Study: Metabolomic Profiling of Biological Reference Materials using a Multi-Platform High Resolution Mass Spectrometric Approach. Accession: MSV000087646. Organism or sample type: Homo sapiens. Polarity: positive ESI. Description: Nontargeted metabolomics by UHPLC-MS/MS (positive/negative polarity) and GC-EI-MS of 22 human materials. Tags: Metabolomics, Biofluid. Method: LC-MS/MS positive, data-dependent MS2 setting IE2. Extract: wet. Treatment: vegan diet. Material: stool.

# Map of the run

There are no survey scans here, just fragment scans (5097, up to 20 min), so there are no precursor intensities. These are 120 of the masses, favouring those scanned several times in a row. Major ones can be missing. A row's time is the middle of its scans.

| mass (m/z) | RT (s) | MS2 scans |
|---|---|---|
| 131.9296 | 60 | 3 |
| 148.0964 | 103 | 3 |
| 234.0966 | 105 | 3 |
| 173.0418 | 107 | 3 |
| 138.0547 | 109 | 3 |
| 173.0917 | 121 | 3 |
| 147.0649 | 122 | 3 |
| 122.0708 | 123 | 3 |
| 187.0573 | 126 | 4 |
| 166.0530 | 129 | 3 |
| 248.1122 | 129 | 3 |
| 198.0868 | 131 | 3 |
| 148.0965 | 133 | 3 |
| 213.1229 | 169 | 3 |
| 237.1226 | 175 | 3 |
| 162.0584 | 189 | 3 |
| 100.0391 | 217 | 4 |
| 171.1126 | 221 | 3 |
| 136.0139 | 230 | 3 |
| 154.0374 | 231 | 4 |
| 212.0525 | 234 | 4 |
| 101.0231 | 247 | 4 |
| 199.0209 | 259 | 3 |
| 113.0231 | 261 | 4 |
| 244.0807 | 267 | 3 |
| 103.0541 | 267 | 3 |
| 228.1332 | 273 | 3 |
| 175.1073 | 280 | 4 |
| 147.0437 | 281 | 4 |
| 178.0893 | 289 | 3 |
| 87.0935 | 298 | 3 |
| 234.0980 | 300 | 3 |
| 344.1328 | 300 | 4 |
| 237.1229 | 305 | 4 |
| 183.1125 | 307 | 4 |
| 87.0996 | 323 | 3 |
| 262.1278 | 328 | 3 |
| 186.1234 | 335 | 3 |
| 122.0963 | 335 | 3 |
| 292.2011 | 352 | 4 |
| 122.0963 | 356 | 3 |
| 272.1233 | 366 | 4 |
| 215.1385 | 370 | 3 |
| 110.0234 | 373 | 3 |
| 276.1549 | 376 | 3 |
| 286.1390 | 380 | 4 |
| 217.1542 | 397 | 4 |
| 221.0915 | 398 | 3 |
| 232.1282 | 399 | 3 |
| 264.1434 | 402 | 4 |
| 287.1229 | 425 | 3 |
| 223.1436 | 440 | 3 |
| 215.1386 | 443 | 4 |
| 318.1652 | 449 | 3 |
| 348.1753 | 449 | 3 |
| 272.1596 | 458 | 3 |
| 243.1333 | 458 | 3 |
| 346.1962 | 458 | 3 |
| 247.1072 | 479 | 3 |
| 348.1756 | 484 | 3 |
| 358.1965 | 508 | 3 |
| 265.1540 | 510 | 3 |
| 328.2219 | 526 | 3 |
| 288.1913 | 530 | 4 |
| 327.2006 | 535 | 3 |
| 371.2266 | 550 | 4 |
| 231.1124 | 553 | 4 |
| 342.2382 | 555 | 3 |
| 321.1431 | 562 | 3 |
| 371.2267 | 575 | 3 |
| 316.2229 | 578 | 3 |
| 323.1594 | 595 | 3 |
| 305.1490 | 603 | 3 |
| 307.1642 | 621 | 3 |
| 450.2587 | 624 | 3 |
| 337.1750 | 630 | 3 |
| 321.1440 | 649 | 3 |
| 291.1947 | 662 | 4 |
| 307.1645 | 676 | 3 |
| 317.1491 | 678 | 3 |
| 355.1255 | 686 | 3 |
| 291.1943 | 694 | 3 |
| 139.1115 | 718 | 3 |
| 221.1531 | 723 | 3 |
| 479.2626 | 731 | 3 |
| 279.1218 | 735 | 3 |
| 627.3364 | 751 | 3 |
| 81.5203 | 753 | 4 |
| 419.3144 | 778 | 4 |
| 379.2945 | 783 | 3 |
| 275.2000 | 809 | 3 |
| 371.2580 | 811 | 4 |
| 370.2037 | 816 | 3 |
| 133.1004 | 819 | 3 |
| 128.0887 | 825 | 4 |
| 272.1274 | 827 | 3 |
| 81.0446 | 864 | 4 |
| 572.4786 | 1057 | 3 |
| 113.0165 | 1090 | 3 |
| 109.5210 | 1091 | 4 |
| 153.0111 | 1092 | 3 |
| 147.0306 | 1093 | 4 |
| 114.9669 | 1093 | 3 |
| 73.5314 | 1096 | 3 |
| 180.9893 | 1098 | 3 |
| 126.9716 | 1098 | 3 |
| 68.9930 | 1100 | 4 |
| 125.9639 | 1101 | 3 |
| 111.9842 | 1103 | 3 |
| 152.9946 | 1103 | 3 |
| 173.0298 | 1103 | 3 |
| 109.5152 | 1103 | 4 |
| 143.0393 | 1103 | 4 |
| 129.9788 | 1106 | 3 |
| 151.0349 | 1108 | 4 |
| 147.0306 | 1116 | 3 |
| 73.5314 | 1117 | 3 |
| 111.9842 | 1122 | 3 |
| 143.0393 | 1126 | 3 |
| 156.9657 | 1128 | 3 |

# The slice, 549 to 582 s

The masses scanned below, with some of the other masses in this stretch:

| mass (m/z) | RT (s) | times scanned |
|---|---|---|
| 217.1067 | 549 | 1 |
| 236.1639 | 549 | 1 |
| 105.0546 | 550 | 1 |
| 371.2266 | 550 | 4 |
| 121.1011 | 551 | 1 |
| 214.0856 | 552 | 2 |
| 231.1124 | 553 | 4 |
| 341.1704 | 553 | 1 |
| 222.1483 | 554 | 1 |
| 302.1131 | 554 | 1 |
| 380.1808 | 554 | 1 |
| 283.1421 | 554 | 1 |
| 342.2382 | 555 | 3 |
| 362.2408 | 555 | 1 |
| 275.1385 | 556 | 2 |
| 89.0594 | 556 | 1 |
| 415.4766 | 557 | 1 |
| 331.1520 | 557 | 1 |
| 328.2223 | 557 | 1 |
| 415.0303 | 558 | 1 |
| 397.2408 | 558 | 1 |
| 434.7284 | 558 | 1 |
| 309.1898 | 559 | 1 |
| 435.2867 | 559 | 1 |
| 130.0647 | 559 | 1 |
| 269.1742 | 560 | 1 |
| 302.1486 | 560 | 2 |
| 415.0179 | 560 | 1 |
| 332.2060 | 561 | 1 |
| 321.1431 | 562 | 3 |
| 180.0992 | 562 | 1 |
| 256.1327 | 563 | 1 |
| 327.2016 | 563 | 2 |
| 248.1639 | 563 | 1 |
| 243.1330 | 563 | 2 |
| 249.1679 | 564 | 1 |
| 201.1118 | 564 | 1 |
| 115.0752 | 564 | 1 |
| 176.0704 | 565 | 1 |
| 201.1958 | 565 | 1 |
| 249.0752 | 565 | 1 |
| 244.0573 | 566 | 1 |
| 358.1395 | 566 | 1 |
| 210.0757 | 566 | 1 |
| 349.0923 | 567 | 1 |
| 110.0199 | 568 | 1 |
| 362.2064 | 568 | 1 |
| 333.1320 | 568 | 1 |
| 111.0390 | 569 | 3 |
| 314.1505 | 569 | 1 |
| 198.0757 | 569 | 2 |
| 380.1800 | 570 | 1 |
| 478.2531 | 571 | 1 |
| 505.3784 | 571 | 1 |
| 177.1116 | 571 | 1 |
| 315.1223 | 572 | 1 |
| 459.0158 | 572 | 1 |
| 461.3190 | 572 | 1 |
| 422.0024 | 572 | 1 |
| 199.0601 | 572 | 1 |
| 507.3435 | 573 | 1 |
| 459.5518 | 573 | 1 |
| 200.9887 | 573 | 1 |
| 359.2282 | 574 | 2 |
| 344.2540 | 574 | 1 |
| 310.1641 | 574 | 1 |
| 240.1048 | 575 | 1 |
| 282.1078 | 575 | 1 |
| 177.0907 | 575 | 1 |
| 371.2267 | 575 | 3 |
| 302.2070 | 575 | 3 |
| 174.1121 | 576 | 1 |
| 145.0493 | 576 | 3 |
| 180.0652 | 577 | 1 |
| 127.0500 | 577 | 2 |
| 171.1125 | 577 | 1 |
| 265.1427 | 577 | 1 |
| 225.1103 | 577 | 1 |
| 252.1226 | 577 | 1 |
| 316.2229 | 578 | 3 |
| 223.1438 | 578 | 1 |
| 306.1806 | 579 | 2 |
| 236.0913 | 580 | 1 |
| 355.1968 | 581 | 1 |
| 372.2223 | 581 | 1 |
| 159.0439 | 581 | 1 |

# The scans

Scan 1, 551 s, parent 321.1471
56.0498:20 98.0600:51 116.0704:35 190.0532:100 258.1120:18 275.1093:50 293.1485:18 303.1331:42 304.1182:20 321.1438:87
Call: Likely formula C13H24N2O5S ([M+H]+, ion C13H25N2O5S+). Estimated probability 0.83.
Peaks: 56.0498 = C3H6N+ | 98.0600 = C5H8NO+ | 116.0704 = C5H10NO2+ | 190.0532 = C7H12NO3S+ | 321.1438 = precursor

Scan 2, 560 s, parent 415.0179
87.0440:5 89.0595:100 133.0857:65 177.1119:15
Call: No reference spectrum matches. Tentative formulas, best first: C12H17O12P2+ 0.63. Top candidate: [M+H]+ of C12H16O12P2. Assuming C12H17O12P2+: fragment formulas: 133.0857 C6H13O3+, 89.0595 C4H9O2+, 87.0440 C4H7O2+.

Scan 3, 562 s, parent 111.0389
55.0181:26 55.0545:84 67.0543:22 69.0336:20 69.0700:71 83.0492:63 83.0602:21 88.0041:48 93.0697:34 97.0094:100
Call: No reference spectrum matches. Formula: undetermined.

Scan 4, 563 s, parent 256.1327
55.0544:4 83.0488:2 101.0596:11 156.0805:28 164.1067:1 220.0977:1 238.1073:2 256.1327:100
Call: Likely formula C16H18NO2 ([M]+, ion C16H18NO2+). Estimated probability 0.92. Class: Pyridines and derivatives.
Peaks: 55.0544 = C4H7+ | 83.0488 = C5H7O+ | 101.0596 = C5H9O2+ | 156.0805 = C11H10N+ | 164.1067 = C10H14NO+ (loss of C6H4O) | 256.1327 = precursor
Candidates for C16H18NO2 [M]+, with the chance of each: O=C(O)CCCC[n+]1ccc(-c2ccccc2)cc1 (in silico) (17%) | something else (83%)

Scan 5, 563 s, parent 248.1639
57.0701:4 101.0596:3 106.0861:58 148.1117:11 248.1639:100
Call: Best ion formula, uncertain: C15H22NO2+. Estimated probability 0.80.
Peaks: 57.0701 = C4H9+ | 101.0596 = C5H9O2+ | 106.0861 = C4H12NO2+ | 148.1117 = C10H14N+ | 248.1639 = precursor

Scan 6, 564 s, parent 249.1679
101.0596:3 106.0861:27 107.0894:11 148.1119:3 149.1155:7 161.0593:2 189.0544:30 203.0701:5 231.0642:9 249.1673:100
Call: Best ion formula, uncertain: C15H22NO2+. The selected precursor is its M+1 isotope peak.

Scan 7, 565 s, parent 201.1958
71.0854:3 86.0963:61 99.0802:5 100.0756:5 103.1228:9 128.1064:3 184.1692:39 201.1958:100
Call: C11H24N2O, [M+H]+, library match (level 2). SMILES CCCCCC(=O)NCCCCCN.
Peaks: 71.0854 = C5H11+ from *CCCCC | 86.0963 = C5H12N+ from *CCCCCN | 99.0802 = C6H11O+ from *C(=O)CCCCC | 103.1228 = C5H15N2+ from *NCCCCCN | 128.1064 = C7H14NO+ from *CNC(=O)CCCCC | 184.1692 = C11H22NO+ (loss of NH3) | 201.1958 = precursor

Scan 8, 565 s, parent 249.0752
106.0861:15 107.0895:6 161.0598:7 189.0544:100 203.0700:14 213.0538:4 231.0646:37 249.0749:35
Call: Likely formula C13H12O5 ([M+H]+, ion C13H13O5+). Estimated probability 0.90.
Peaks: 161.0598 = C10H9O2+ (loss of C3H4O3) | 189.0544 = C11H9O3+ (loss of C2H4O2) | 203.0700 = C12H11O3+ (loss of CH2O2) | 213.0538 = C13H9O3+ (loss of 2 H2O) | 231.0646 = C13H11O4+ (loss of H2O) | 249.0749 = precursor
Candidates for C13H12O5 [M+H]+, with the chance of each: Cc1c(CCC(=O)O)c(=O)oc2cc(O)ccc12 (17%) | 3-(7-methoxy-4-oxochromen-3-yl)propanoic acid, COc1ccc2c(=O)c(CCC(=O)O)coc2c1 (9%) | 4-(7-hydroxy-4-oxochromen-3-yl)butanoic acid, O=C(O)CCCc1coc2cc(O)ccc2c1=O (5%) | something else (69%)

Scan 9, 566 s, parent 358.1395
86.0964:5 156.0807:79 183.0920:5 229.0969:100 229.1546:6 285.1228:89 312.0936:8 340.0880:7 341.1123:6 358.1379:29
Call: Best ion formula, uncertain: C18H20N3O5+. Estimated probability 0.68.
Peaks: 86.0964 = C5H12N+ | 156.0807 = C11H10N+ | 183.0920 = C12H11N2+ | 229.0969 = C13H13N2O2+ | 285.1228 = C16H17N2O3+ (loss of C2H3NO2) | 341.1123 = C18H17N2O5+ (loss of NH3) | 358.1379 = precursor

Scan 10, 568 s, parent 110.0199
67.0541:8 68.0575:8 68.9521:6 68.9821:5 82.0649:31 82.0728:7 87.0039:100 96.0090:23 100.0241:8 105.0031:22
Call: Reads as inorganic or metal-containing ion. A better scan would help confirm this. Estimated probability 0.90.

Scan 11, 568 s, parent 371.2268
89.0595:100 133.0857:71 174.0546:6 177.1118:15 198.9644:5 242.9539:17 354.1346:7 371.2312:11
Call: [M+H]+ of C16H34O9, probably Octaethylene glycol, OCCOCCOCCOCCOCCOCCOCCOCCO. Estimated probability 0.89.
Peaks: 89.0595 = C4H9O2+ from *CCOCCO | 133.0857 = C6H13O3+ from *CCOCCOCCO | 177.1118 = C8H17O4+ from *CCOCCOCCOCCO | 371.2312 = precursor
Candidates for C16H34O9 [M+H]+, with the chance of each: Octaethylene glycol, OCCOCCOCCOCCOCCOCCOCCOCCO (89%) | something else (11%)

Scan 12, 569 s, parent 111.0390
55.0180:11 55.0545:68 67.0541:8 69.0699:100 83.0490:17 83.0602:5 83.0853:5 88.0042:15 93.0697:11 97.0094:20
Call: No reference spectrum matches. Formula: undetermined.

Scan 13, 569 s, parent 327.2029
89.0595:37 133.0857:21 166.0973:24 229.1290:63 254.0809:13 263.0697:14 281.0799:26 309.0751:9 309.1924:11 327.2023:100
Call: Best ion formula, uncertain: C15H27N4O4+. A better scan would help confirm this. Estimated probability 0.71.
Peaks: 166.0973 = C8H12N3O+ | 229.1290 = C9H17N4O3+ (loss of C6H10O) | 309.1924 = C15H25N4O3+ (loss of H2O) | 327.2023 = precursor

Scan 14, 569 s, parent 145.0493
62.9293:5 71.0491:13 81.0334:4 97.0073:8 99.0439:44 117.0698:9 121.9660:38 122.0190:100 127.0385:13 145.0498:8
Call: Ion formula C6H9O4+; adduct and structure open. Much of the strong signal is not assigned to this ion.

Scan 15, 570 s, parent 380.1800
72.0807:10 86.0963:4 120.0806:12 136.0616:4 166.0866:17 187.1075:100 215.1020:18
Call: Best ion formula, uncertain: C18H26N3O6+. A better scan would help confirm this. Estimated probability 0.73.
Peaks: 72.0807 = C4H10N+ | 86.0963 = C5H12N+ | 120.0806 = C8H10N+ | 166.0866 = C9H12NO2+ | 187.1075 = C8H15N2O3+ | 215.1020 = C9H15N2O4+
Candidates for C18H25N3O6 [M+H]+, with the chance of each: Asp-Val-Phe, CC(C)C(NC(=O)C(N)CC(=O)O)C(=O)NC(Cc1ccccc1)C(=O)O (18%) | something else (82%)

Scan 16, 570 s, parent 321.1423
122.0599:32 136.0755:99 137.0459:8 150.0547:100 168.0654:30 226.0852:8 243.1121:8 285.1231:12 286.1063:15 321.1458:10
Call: Best ion formula, uncertain: C16H21N2O5+. Estimated probability 0.56.
Peaks: 122.0599 = C7H8NO+ | 136.0755 = C8H10NO+ | 150.0547 = C8H8NO2+ | 168.0654 = C8H10NO3+ | 226.0852 = C14H12NO2+ | 243.1121 = C14H15N2O2+ (loss of C2H6O3) | 285.1231 = C16H17N2O3+ (loss of 2 H2O) | 286.1063 = C16H16NO4+ (loss of H2O + NH3) | 321.1458 = precursor
Candidates for C16H20N2O5 [M+H]+, with the chance of each: CC1=C(O)C(=CO)C(CO)=CN1Cc1cnc(C)c(O)c1CO (7%) | Cc1ncc(Cc2nc(C)c(O)c(CO)c2CO)c(CO)c1O (4%) | Cc1ncc(CO)c(Cc2nc(C)c(O)c(CO)c2CO)c1O (4%) | CC1=C(O)C(=CO)C(CO)=CN1Cc1c(CO)cnc(C)c1O (3%) | something else (82%)

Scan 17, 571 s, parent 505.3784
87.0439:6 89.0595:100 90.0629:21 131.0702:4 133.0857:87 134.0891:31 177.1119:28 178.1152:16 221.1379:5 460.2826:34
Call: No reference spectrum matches. Formula: undetermined. Low-mass fragments fit 133.0857 C6H13O3+, 89.0595 C4H9O2+, 87.0439 C4H7O2+.

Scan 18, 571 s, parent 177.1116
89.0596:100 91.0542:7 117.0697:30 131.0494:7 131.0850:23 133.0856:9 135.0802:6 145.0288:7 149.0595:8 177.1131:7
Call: Ion formula C8H17O4+; adduct and structure open. Estimated probability 1.00.
Peaks: 89.0596 = C4H9O2+ (loss of C4H8O2) | 91.0542 = C7H7+ | 133.0856 = C6H13O3+ (loss of C2H4O) | 177.1131 = precursor

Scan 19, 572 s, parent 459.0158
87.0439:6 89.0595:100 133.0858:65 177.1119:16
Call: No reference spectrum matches. Formula: undetermined. Low-mass fragments fit 133.0858 C6H13O3+, 89.0595 C4H9O2+, 87.0439 C4H7O2+.

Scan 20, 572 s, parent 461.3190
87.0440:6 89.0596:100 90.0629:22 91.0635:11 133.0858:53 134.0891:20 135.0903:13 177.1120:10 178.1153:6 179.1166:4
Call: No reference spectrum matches. Formula: undetermined. Low-mass fragments fit 133.0858 C6H13O3+, 89.0596 C4H9O2+, 87.0440 C4H7O2+.

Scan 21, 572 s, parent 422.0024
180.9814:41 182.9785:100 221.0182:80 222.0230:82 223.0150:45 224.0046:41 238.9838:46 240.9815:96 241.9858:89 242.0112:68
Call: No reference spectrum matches. Formula: undetermined.

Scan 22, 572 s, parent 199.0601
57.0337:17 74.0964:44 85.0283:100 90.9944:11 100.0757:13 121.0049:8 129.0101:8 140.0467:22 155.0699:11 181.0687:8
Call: Best ion formula, uncertain: C9H11O5+. Estimated probability 0.60.
Peaks: 57.0337 = C3H5O+ | 85.0283 = C4H5O2+ | 140.0467 = C7H8O3+• | 155.0699 = C8H11O3+ (loss of CO2)

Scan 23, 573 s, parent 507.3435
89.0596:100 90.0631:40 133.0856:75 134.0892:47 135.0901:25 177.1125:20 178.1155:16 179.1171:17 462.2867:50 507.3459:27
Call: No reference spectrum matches. Formula: undetermined. Neutral losses: C2H7N to 462.2867. Low-mass fragments fit 133.0856 C6H13O3+, 89.0596 C4H9O2+.

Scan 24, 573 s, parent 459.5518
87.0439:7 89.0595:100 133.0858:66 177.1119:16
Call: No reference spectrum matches. Formula: undetermined. Low-mass fragments fit 133.0858 C6H13O3+, 89.0595 C4H9O2+, 87.0439 C4H7O2+.

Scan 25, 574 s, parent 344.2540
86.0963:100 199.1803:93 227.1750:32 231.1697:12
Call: Likely formula C17H33N3O4 ([M+H]+, ion C17H34N3O4+). Estimated probability 0.99.
Peaks: 86.0963 = C5H12N+ | 199.1803 = C11H23N2O+ | 227.1750 = C12H23N2O2+ | 231.1697 = C11H23N2O3+
Candidates for C17H33N3O4 [M+H]+, with the chance of each: Ile-Ile-Val, CCC(C)C(N)C(=O)NC(C(=O)NC(C(=O)O)C(C)C)C(C)CC (18%) | Leu-Ile-Val, CCC(C)C(NC(=O)C(N)CC(C)C)C(=O)NC(C(=O)O)C(C)C (7%) | Ile-Leu-Val, CCC(C)C(N)C(=O)NC(CC(C)C)C(=O)NC(C(=O)O)C(C)C (7%) | Leu-Leu-Val, CC(C)CC(N)C(=O)NC(CC(C)C)C(=O)NC(C(=O)O)C(C)C (5%) | something else (63%)

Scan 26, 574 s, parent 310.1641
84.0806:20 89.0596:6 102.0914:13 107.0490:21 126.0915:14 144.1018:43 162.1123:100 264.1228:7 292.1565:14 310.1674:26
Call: Ion formula C16H24NO5+; adduct and structure open. Estimated probability 0.99.
Peaks: 84.0806 = C5H10N+ | 89.0596 = C4H9O2+ | 102.0914 = C5H12NO+ | 107.0490 = C7H7O+ | 126.0915 = C7H12NO+ | 144.1018 = C7H14NO2+ | 162.1123 = C7H16NO3+ | 264.1228 = C14H18NO4+ (loss of C2H6O) | 310.1674 = precursor

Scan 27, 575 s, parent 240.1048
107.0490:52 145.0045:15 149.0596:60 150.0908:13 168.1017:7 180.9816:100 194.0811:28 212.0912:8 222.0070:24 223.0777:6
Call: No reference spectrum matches. Formula: undetermined. Low-mass fragments fit 150.0908 C9H12NO+, 107.0490 C7H7O+.

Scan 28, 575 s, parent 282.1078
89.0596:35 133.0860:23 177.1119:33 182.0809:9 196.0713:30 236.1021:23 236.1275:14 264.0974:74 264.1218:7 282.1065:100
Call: Likely formula C12H15N3O5 ([M+H]+, ion C12H16N3O5+). Estimated probability 0.87.
Peaks: 89.0596 = C4H9O2+ | 133.0860 = C6H13O3+ | 182.0809 = C9H12NO3+ | 196.0713 = C8H10N3O3+ (loss of C4H6O2) | 236.1021 = C11H14N3O3+ (loss of CH2O2) | 264.0974 = C12H14N3O4+ (loss of H2O) | 282.1065 = precursor
Candidates for C12H15N3O5 [M+H]+, with the chance of each: CC(=O)NC1C(O)=CC(CO)n2cc(CC(=O)O)nc21 (in silico) (14%) | 5-[2-(methylamino)-5-nitroanilino]-5-oxopentanoic acid, CNc1ccc([N+](=O)[O-])cc1NC(=O)CCCC(=O)O (4%) | something else (82%)

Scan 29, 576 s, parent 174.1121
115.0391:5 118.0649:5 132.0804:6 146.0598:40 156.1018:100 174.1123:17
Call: Best ion formula, uncertain: C8H16NO3+. Estimated probability 0.81.
Peaks: 115.0391 = C5H7O3+ (loss of C3H9N) | 156.1018 = C8H14NO2+ (loss of H2O) | 174.1123 = precursor

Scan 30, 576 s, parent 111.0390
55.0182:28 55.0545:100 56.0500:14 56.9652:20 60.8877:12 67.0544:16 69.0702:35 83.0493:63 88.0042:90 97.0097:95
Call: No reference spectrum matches. Formula: undetermined.

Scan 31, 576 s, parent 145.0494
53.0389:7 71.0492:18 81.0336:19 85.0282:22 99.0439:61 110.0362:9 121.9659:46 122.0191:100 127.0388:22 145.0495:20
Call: Ion formula C6H9O4+; adduct and structure open.

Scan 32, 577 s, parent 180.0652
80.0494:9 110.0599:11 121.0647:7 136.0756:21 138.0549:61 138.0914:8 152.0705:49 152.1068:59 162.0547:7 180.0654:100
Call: Likely formula C9H9NO3 ([M+H]+, ion C9H10NO3+). Estimated probability 0.75.
Peaks: 80.0494 = C5H6N+ | 110.0599 = C6H8NO+ (loss of C3H2O2) | 121.0647 = C8H9O+ (loss of CHNO2) | 136.0756 = C8H10NO+ (loss of CO2) | 138.0549 = C7H8NO2+ (loss of C2H2O) | 152.0705 = C8H10NO2+ (loss of CO) | 162.0547 = C9H8NO2+ (loss of H2O) | 180.0654 = precursor

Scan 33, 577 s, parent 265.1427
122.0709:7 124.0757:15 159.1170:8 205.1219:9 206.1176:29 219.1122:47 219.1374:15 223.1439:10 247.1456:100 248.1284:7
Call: Best ion formula, uncertain: C15H21O4+. The call may need more than this one scan. Much of the strong signal is not assigned to this ion.

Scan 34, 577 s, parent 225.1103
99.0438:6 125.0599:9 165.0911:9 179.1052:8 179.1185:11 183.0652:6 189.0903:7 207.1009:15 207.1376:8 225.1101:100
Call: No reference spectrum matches. Formula: undetermined. Neutral losses: H2O to 207.1009, 2 H2O to 189.0903, CH2O2 to 179.1052. Low-mass fragments fit 165.0911 C10H13O2+, 99.0438 C5H7O2+.

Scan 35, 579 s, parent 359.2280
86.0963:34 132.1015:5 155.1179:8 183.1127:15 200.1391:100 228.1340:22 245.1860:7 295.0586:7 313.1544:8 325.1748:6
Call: Tentatively Asn-Leu-Ile, CCC(C)C(NC(=O)C(CC(C)C)NC(=O)C(N)CC(N)=O)C(=O)O or a related isomer (C16H30N4O5, [M+H]+). Estimated probability 0.52. Class: Polypeptides.
Peaks: 86.0963 = C5H12N+ | 132.1015 = C6H14NO2+ | 155.1179 = C8H15N2O+ | 183.1127 = C9H15N2O2+ | 200.1391 = C9H18N3O2+ | 228.1340 = C10H18N3O3+ | 245.1860 = C12H25N2O3+

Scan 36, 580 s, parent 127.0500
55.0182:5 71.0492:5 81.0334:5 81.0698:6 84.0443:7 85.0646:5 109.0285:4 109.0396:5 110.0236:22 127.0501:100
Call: [M+H]+ of C5H6N2O2, probably Thymine, Cc1cnc(O)nc1O. Estimated probability 0.86. Class: Diazines.
Peaks: 55.0182 = C3H3O+ (loss of C2H4N2O) | 71.0492 = C4H7O+ (loss of CN2O) | 84.0443 = C4H6NO+ (loss of HNCO) | 109.0396 = C5H5N2O+ (loss of H2O) | 110.0236 = C5H4NO2+ (loss of NH3) | 127.0501 = precursor
Candidates for C5H6N2O2 [M+H]+, with the chance of each: Thymine, Cc1cnc(O)nc1O (86%) | something else (14%)

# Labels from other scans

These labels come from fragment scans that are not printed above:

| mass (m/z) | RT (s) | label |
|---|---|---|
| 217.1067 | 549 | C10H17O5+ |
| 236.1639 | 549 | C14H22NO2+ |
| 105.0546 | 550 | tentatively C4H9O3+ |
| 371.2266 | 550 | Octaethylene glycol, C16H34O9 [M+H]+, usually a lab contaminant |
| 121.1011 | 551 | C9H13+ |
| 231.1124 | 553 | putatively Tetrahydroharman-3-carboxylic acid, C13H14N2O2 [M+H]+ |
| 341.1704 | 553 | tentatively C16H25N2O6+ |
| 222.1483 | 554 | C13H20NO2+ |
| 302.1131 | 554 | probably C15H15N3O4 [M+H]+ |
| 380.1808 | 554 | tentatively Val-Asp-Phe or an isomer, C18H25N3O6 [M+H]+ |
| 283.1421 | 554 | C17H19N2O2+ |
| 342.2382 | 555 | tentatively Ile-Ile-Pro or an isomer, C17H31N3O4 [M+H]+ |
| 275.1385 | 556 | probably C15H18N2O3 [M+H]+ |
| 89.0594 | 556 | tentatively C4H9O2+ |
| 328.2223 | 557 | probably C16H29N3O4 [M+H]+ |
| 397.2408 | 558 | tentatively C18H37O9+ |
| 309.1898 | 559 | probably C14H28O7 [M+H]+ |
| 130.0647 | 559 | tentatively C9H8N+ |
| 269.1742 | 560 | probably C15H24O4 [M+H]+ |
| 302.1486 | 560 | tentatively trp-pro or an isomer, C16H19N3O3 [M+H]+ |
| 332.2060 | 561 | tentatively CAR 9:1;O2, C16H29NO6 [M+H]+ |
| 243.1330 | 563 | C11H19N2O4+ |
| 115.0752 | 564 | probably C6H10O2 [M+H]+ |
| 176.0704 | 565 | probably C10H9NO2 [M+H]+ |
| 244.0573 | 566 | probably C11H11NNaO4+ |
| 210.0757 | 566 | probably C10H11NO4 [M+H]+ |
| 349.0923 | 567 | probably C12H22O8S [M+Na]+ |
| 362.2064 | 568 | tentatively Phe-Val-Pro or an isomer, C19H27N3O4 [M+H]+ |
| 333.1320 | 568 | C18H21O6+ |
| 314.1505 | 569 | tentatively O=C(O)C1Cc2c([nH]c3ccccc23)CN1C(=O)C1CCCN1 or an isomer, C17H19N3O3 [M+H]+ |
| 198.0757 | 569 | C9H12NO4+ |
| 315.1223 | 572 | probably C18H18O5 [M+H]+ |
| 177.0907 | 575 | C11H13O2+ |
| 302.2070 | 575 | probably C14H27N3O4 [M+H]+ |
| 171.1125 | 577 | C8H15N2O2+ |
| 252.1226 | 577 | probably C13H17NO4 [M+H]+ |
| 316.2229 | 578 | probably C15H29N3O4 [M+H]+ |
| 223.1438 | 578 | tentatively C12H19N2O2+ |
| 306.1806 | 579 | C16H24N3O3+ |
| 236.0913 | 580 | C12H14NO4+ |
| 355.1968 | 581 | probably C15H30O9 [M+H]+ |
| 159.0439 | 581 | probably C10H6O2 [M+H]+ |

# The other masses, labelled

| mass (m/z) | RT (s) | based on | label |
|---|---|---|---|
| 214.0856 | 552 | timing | probably [M+H-NH3]+ of the molecule that gives 231.1124 (putatively Tetrahydroharman-3-carboxylic acid) |
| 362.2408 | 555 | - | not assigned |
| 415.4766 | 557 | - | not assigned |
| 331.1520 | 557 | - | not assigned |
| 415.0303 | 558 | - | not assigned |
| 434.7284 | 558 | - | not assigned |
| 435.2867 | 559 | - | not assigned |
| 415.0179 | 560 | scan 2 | not assigned |
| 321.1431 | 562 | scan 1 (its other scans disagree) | probably C13H24N2O5S [M+H]+ |
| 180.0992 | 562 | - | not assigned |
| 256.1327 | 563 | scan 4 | probably C16H18NO2 [M]+ |
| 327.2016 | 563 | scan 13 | tentatively C15H27N4O4+ |
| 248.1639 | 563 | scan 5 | tentatively C15H22NO2+ |
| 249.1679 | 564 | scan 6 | perhaps an isotope peak of C15H22NO2+ |
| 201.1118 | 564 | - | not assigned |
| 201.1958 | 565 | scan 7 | putatively CCCCCC(=O)NCCCCCN, C11H24N2O [M+H]+ |
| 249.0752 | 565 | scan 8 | probably C13H12O5 [M+H]+ |
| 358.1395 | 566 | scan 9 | tentatively C18H20N3O5+ |
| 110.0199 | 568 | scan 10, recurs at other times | probably an inorganic or metal-containing ion (perhaps background, or a peak's tail) |
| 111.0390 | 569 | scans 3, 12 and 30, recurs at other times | not assigned (perhaps background, or a peak's tail) |
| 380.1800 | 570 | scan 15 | tentatively C18H26N3O6+ |
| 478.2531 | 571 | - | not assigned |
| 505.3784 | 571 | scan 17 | not assigned |
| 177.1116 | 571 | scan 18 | C8H17O4+ |
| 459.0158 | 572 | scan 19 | not assigned |
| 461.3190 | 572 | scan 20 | not assigned |
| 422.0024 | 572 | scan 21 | not assigned |
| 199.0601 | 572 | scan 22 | tentatively C9H11O5+ |
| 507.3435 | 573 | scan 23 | not assigned |
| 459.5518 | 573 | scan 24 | not assigned |
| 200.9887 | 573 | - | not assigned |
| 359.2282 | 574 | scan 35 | tentatively Asn-Leu-Ile or an isomer, C16H30N4O5 [M+H]+ |
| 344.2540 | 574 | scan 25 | probably C17H33N3O4 [M+H]+ |
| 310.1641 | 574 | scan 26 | C16H24NO5+ |
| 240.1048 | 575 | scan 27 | not assigned |
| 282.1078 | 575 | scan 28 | probably C12H15N3O5 [M+H]+ |
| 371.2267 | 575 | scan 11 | likely Octaethylene glycol, C16H34O9 [M+H]+, usually a lab contaminant |
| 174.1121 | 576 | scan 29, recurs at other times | tentatively C8H16NO3+ (perhaps background, or a peak's tail) |
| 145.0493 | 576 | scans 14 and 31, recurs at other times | probably C6H9O4+ (the spectrum may be mixed) (perhaps background, or a peak's tail) |
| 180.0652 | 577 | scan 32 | probably C9H9NO3 [M+H]+ |
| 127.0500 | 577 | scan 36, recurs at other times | likely Thymine, C5H6N2O2 [M+H]+ (perhaps background, or a peak's tail) |
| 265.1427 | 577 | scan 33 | tentatively C15H21O4+ (the spectrum may be mixed) |
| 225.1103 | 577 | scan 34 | not assigned |
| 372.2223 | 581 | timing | probably [M+NH4]+ of the molecule that gives 355.1968 (C15H30O9) |

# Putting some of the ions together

- At 553 s, 2 masses probably come from one molecule, putatively Tetrahydroharman-3-carboxylic acid (C13H14N2O2): 231.1124 [M+H]+ and 214.0856 [M+H-NH3]+.
- At 581 s, 2 masses probably come from one molecule, C15H30O9: 355.1968 [M+H]+ and 372.2223 [M+NH4]+.